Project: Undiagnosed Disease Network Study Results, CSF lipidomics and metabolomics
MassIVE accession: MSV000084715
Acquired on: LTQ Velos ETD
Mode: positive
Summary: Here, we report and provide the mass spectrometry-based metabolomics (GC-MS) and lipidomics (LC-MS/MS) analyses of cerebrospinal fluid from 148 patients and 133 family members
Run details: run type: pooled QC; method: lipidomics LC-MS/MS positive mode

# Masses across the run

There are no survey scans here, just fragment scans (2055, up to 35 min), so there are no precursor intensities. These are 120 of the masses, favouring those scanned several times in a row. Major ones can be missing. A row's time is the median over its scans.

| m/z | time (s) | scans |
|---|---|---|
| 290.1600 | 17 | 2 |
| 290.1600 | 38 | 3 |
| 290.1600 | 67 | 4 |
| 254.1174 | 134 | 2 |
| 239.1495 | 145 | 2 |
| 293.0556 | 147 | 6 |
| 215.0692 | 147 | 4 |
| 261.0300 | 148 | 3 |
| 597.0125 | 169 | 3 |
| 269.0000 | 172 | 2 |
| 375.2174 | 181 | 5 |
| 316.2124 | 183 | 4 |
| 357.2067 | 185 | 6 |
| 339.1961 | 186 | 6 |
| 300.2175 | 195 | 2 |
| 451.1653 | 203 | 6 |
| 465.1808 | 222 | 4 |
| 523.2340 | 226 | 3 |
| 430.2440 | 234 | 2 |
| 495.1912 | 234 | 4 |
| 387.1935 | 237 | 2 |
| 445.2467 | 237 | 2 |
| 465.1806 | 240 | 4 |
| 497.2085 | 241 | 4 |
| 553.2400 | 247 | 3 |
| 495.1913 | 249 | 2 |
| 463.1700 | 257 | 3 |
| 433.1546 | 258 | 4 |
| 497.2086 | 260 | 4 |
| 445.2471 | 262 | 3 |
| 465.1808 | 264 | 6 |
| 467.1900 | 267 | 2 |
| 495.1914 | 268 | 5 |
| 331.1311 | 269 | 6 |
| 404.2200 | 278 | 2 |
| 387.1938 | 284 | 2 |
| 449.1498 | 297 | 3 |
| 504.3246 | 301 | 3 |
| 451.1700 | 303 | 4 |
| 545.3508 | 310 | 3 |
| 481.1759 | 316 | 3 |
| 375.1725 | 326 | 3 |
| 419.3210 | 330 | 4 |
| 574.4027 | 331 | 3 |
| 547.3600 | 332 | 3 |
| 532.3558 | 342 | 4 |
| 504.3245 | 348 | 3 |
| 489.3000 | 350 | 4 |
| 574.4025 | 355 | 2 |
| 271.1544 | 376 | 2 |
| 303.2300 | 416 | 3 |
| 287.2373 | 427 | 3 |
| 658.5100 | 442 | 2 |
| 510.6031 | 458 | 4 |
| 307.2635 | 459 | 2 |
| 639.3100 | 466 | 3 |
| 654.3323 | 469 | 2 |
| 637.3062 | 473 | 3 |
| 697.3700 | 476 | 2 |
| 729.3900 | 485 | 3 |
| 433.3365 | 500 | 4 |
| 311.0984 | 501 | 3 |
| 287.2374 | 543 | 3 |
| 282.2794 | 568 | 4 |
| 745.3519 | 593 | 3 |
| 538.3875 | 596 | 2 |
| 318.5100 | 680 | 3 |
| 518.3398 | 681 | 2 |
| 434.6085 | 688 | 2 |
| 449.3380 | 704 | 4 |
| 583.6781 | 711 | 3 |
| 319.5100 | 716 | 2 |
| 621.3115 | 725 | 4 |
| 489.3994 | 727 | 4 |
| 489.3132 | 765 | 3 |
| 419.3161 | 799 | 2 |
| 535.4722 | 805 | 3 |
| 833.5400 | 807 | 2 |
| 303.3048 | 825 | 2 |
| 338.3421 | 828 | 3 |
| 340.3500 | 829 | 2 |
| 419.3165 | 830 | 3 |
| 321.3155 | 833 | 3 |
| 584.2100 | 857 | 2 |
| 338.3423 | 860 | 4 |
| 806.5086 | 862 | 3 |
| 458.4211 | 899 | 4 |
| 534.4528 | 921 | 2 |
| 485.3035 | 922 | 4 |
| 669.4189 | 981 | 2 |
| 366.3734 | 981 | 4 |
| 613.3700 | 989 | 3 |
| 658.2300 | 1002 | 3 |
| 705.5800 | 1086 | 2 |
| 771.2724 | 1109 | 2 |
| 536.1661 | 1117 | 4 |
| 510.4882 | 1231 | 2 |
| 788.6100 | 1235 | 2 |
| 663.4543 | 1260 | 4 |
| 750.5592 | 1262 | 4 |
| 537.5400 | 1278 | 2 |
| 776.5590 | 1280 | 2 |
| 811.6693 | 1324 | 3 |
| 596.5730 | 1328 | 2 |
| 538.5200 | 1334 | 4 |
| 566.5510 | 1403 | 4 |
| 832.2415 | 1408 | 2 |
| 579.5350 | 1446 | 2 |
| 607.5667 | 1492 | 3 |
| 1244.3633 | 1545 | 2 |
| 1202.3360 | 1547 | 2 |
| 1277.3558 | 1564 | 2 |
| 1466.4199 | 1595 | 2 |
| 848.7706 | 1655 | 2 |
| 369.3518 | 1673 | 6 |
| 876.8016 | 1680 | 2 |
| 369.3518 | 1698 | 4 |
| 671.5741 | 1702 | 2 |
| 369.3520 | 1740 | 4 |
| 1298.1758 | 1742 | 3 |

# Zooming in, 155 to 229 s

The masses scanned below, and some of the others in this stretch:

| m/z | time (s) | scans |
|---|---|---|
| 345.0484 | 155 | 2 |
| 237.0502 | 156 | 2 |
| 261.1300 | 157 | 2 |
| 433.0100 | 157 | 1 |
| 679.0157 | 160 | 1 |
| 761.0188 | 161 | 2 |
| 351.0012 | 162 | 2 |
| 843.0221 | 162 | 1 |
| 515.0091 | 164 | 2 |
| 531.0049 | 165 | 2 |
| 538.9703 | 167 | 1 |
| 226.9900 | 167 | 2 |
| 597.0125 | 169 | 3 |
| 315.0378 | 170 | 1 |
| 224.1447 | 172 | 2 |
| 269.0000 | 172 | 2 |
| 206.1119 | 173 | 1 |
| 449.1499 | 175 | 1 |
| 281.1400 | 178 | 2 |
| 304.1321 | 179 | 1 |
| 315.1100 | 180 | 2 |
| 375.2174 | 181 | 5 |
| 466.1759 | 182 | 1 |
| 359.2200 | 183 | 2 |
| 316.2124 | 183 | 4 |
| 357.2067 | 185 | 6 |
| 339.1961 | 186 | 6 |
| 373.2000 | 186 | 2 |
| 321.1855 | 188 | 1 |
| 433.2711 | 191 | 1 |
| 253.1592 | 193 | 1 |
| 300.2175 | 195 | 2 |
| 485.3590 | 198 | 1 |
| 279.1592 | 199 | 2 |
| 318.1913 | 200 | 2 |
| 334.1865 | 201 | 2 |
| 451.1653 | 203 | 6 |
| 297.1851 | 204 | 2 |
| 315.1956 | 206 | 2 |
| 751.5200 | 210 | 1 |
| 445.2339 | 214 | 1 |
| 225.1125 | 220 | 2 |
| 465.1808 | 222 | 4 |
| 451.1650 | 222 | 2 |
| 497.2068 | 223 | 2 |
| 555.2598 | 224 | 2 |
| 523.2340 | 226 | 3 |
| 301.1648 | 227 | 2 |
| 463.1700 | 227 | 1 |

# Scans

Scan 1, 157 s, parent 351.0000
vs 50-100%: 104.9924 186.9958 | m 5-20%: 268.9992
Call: Likely salt cluster ion: C8H12O8Na5+.

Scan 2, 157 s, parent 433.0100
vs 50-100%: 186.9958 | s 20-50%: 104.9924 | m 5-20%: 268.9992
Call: Likely salt cluster ion: C10H15O10Na6+.

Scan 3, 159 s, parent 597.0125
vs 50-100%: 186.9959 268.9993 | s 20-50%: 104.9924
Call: Likely salt cluster ion: C14H21O14Na8+.

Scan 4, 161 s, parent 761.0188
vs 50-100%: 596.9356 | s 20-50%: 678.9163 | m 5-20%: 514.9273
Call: Likely salt cluster ion: C18H27O18Na10+. This scan alone may not settle the call.

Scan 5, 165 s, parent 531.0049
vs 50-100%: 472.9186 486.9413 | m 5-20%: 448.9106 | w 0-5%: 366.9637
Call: Likely inorganic or metal-containing ion. This scan alone may not settle the call.

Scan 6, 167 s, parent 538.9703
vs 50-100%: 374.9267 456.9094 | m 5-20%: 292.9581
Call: Likely inorganic or metal-containing ion. This scan alone may not settle the call.

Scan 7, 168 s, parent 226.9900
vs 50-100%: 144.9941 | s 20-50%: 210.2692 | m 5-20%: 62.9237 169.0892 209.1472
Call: Likely inorganic or metal-containing ion. This scan alone may not settle the call.

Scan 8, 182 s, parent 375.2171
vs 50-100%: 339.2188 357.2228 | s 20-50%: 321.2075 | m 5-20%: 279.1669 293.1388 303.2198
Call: The ion is C22H31O5+. This scan alone may not settle the call.

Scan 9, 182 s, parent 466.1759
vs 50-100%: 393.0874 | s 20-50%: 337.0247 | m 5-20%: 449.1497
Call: Mass differences fit NH3 to 449.1497. Ranked ion formulas (unconfirmed): C28H24N3O4+, score 0.74. If C28H24N3O4+: assigned product ions: 449.1497 C28H21N2O4+, 393.0874 C24H13N2O4+.

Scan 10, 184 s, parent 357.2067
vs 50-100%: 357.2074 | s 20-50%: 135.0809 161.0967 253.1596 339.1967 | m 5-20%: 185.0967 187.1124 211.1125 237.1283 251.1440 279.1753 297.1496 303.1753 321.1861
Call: The ion is C22H29O4+. Likely class: Steroids and steroid derivatives.
Peak formulas, by exact mass:
357.2074 C22H29O4+ (precursor)
339.1967 C22H27O3+ loss of H2O
321.1861 C22H25O2+ loss of 2 H2O
303.1753 C22H23O+ loss of 3 H2O
297.1496 C19H21O3+ loss of C3H8O
279.1753 C20H23O+ loss of C2H6O3
253.1596 C18H21O+
251.1440 C18H19O+
237.1283 C17H17O+
211.1125 C15H15O+
187.1124 C13H15O+
185.0967 C13H13O+
161.0967 C11H13O+
135.0809 C9H11O+

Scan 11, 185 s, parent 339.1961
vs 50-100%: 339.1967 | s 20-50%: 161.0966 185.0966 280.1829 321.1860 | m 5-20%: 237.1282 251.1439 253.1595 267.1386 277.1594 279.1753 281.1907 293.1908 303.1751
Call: The ion is C22H27O3+.
Peak formulas, by exact mass:
339.1967 C22H27O3+ (precursor)
321.1860 C22H25O2+ loss of H2O
303.1751 C22H23O+ loss of 2 H2O
293.1908 C21H25O+ loss of CH2O2
281.1907 C20H25O+ loss of C2H2O2
280.1829 C20H24O+•
279.1753 C20H23O+ loss of C2H4O2
277.1594 C20H21O+ loss of C2H6O2
267.1386 C18H19O2+ loss of C4H8O
253.1595 C18H21O+ loss of C4H6O2
251.1439 C18H19O+ loss of C4H8O2
237.1282 C17H17O+
185.0966 C13H13O+
161.0966 C11H13O+

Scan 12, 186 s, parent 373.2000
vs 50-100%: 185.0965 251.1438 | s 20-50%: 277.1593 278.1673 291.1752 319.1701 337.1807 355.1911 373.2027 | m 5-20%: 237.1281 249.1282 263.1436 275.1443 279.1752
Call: Likely formula C22H28O5 ([M+H]+, ion C22H29O5+). Likely class: Steroids and steroid derivatives.
Peak formulas, by exact mass:
373.2027 C22H29O5+ (precursor)
355.1911 C22H27O4+ loss of H2O
337.1807 C22H25O3+ loss of 2 H2O
319.1701 C22H23O2+ loss of 3 H2O
291.1752 C21H23O+
279.1752 C20H23O+ loss of C2H6O4
278.1673 C20H22O+•
277.1593 C20H21O+
275.1443 C20H19O+
263.1436 C19H19O+
251.1438 C18H19O+
237.1281 C17H17O+
185.0965 C13H13O+
Candidates for C22H28O5 [M+H]+, with the chance of each:
0.31 CC1=CC2C(C(O)CC3(C)C2CCC3(O)C(=O)CO)C2(C)C=CC(=O)C=C12
0.04 Isoprednidene, C=C1CC2C3C=CC4=CC(=O)CCC4(C)C3C(O)CC2(C)C1(O)C(=O)CO
0.04 CC12C(=CC(=O)C3=C1C3)CCC1C2C(O)CC2(C)C1CCC2(O)C(=O)CO
0.61 something else

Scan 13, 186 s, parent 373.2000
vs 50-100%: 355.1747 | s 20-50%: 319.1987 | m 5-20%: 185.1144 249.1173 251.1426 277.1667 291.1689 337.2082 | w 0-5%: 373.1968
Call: The ion is C22H29O5+. This scan alone may not settle the call. Much of the strong signal is not assigned to this ion.

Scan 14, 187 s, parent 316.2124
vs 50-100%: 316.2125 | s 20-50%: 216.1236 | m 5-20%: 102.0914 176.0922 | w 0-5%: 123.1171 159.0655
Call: Tentatively COC(=O)CCC(=O)OCCN1C(C)(C)CC(O)CC1(C)C (C16H29NO5, [M+H]+).
Peak formulas, by exact mass:
316.2125 C16H30NO5+ (precursor)
216.1236 C10H18NO4+
176.0922 C7H14NO4+
159.0655 C7H11O4+
123.1171 C9H15+
102.0914 C5H12NO+
Candidates for C16H29NO5 [M+H]+, with the chance of each:
0.64 COC(=O)CCC(=O)OCCN1C(C)(C)CC(O)CC1(C)C
0.06 C=C(CC(=O)OC)OOCCN1C(C)(C)CC(O)CC1(C)C
0.03 COC(=O)CCC(=O)OCCN1C(C)(C)CCC(O)C1(C)C
0.27 something else

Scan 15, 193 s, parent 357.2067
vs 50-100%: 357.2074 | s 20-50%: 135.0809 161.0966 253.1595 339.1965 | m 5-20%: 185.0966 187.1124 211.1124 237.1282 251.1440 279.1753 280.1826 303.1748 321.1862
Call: The ion is C22H29O4+.
Peak formulas, by exact mass:
357.2074 C22H29O4+ (precursor)
339.1965 C22H27O3+ loss of H2O
321.1862 C22H25O2+ loss of 2 H2O
303.1748 C22H23O+ loss of 3 H2O
280.1826 C20H24O+•
279.1753 C20H23O+ loss of C2H6O3
253.1595 C18H21O+
251.1440 C18H19O+
237.1282 C17H17O+
211.1124 C15H15O+
187.1124 C13H15O+
185.0966 C13H13O+
161.0966 C11H13O+
135.0809 C9H11O+

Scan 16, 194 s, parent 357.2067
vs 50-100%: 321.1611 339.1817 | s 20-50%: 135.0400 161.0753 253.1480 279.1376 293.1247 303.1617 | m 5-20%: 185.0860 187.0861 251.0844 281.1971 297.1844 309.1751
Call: The ion is C22H29O4+. This scan alone may not settle the call. Much of the strong signal is not assigned to this ion.

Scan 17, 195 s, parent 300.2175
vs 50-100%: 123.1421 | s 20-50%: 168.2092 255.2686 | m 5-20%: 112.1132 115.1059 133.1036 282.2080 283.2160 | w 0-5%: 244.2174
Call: The ion is C16H30NO4+. This scan alone may not settle the call.

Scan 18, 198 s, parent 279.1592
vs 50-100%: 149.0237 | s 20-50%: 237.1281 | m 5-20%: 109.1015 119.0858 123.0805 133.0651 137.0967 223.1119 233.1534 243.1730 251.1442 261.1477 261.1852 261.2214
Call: The ion is C16H23O4+.
Peak formulas, by exact mass:
233.1534 C15H21O2+ loss of CH2O2
149.0237 C8H5O3+
137.0967 C9H13O+
133.0651 C9H9O+
123.0805 C8H11O+
119.0858 C9H11+
109.1015 C8H13+
Candidates for C16H22O4 [M+H]+, with the chance of each:
0.10 Dibutyl phthalate, CCCCOC(=O)c1ccccc1C(=O)OCCCC
0.04 Octyl hydrogen phthalate, CCCCCCCCOC(=O)c1ccccc1C(=O)O
0.86 something else

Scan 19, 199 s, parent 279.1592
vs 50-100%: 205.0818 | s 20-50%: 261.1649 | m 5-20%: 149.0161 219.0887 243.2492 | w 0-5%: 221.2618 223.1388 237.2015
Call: The ion is C16H23O4+. This scan alone may not settle the call. Much of the strong signal is not assigned to this ion.

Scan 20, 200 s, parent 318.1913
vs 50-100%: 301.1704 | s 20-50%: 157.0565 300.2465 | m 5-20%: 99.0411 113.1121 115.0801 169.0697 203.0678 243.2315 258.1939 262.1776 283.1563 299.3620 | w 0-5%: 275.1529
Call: The ion is C15H28NO6+. This scan alone may not settle the call.

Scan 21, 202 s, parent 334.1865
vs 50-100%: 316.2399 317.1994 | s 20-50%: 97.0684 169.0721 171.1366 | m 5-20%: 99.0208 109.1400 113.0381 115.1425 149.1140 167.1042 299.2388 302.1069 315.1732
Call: The ion is C15H28NO7+. This scan alone may not settle the call. Much of the strong signal is not assigned to this ion.

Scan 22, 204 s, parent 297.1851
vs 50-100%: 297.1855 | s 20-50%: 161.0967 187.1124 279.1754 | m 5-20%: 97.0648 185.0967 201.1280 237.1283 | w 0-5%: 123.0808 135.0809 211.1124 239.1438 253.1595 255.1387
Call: The ion is C20H25O2+.
Peak formulas, by exact mass:
297.1855 C20H25O2+ (precursor)
279.1754 C20H23O+ loss of H2O
255.1387 C17H19O2+ loss of C3H6
253.1595 C18H21O+ loss of C2H4O
239.1438 C17H19O+ loss of C3H6O
237.1283 C17H17O+ loss of C3H8O
211.1124 C15H15O+ loss of C5H10O
201.1280 C14H17O+ loss of C6H8O
187.1124 C13H15O+
185.0967 C13H13O+
161.0967 C11H13O+
135.0809 C9H11O+
123.0808 C8H11O+
97.0648 C6H9O+

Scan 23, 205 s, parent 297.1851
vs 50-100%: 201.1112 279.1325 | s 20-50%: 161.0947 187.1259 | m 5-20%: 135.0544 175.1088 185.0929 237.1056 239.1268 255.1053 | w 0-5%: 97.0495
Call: The ion is C20H25O2+. This scan alone may not settle the call. Much of the strong signal is not assigned to this ion.

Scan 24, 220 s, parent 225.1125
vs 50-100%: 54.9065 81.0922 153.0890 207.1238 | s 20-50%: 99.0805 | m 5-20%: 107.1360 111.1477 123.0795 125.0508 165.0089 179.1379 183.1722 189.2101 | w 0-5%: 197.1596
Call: Tentative composition C12H17O4+. This scan alone may not settle the call. Much of the strong signal is not assigned to this ion.

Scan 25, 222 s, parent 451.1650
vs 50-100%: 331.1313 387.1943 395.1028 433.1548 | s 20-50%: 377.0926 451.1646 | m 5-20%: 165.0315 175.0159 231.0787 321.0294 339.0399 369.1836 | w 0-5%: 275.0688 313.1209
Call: Mass differences fit H2O to 433.1548, C4H8 to 395.1028. Ranked ion formulas (unconfirmed): C19H33O8P2+, score 0.65; C24H29NaO5P+, score 0.12. If right, neutral C19H32O8P2, [M+H]+. If C19H33O8P2+: assigned product ions: 433.1548 C19H31O7P2+, 395.1028 C15H25O8P2+, 377.0926 C15H23O7P2+, 369.1836 C19H30O5P+, 339.0399 C11H17O8P2+, 321.0294 C11H15O7P2+, 313.1209 C15H22O5P+, 231.0787 C10H16O4P+, 175.0159 C6H8O4P+, 165.0315 C5H10O4P+.

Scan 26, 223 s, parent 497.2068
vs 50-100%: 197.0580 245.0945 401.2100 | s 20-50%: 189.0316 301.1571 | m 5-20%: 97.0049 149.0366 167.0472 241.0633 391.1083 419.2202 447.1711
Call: Tentative composition C21H39O9P2+.
Peak formulas, by exact mass:
447.1711 C20H33O7P2+
401.2100 C20H34O6P+ loss of CH5O3P
301.1571 C15H26O4P+
245.0945 C11H18O4P+
241.0633 C11H14O4P+
197.0580 C6H14O5P+
189.0316 C7H10O4P+
167.0472 C5H12O4P+
149.0366 C5H10O3P+
97.0049 CH6O3P+

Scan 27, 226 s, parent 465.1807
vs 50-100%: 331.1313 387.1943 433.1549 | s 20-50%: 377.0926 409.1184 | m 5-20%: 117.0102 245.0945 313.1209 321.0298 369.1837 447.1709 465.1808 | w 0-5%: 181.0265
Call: Mass differences fit CH4O to 433.1549, C4H8 to 409.1184. Ranked ion formulas (unconfirmed): C20H35O8P2+, score 0.62. If right, neutral C20H34O8P2, [M+H]+. If C20H35O8P2+: fragments: 447.1709 C20H33O7P2+, 433.1549 C19H31O7P2+, 409.1184 C16H27O8P2+, 377.0926 C15H23O7P2+, 369.1837 C19H30O5P+, 321.0298 C11H15O7P2+, 313.1209 C15H22O5P+, 245.0945 C11H18O4P+, 181.0265 C5H10O5P+.

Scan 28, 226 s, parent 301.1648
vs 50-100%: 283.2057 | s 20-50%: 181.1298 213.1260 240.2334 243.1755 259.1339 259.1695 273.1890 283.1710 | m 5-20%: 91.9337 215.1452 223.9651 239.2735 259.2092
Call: Tentative composition C15H25O6+. This ion alone may not settle the call.

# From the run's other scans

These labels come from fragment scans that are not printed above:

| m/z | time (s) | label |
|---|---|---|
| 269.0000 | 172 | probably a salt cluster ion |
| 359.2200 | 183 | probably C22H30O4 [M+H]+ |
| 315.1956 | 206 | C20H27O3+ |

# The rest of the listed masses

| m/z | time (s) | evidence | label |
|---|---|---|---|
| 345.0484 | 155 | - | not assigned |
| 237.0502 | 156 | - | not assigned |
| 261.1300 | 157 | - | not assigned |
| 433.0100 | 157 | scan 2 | probably a salt cluster ion |
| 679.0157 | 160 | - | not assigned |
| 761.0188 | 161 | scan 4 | probably a salt cluster ion |
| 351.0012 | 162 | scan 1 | probably a salt cluster ion |
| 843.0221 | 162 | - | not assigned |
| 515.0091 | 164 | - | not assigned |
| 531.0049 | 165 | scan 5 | probably an inorganic or metal-containing ion |
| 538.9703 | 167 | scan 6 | probably an inorganic or metal-containing ion |
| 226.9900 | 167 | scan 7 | probably an inorganic or metal-containing ion |
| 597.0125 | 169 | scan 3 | probably a salt cluster ion |
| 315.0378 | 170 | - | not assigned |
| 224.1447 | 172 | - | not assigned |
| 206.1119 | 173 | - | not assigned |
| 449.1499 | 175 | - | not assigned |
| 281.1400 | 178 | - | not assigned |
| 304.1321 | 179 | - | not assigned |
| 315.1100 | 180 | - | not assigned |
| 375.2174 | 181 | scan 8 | probably C22H31O5+ |
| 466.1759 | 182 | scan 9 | not assigned |
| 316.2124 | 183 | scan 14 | tentatively COC(=O)CCC(=O)OCCN1C(C)(C)CC(O)CC1(C)C, C16H29NO5 [M+H]+, usually a lab contaminant |
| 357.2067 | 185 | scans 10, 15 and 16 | C22H29O4+ |
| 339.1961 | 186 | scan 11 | C22H27O3+ |
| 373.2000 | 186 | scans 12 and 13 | probably C22H28O5 [M+H]+ |
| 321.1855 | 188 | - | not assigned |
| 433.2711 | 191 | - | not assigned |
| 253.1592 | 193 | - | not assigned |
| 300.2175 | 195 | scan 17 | probably C16H30NO4+ |
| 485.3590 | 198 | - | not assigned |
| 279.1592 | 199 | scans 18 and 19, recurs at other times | C16H23O4+ (perhaps background, or a peak's tail) |
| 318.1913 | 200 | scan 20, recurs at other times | probably C15H28NO6+ (perhaps background, or a peak's tail) |
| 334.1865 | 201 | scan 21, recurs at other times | probably C15H28NO7+ (the spectrum may be mixed) (perhaps background, or a peak's tail) |
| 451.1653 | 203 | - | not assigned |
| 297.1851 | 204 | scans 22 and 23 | C20H25O2+ |
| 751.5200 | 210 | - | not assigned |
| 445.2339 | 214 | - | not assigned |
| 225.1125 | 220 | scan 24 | tentatively C12H17O4+ (the spectrum may be mixed) |
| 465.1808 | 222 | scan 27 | not assigned |
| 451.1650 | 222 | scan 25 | not assigned |
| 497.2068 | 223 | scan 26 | tentatively C21H39O9P2+ |
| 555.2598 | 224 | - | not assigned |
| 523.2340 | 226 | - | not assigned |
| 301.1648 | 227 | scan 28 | tentatively C15H25O6+ |
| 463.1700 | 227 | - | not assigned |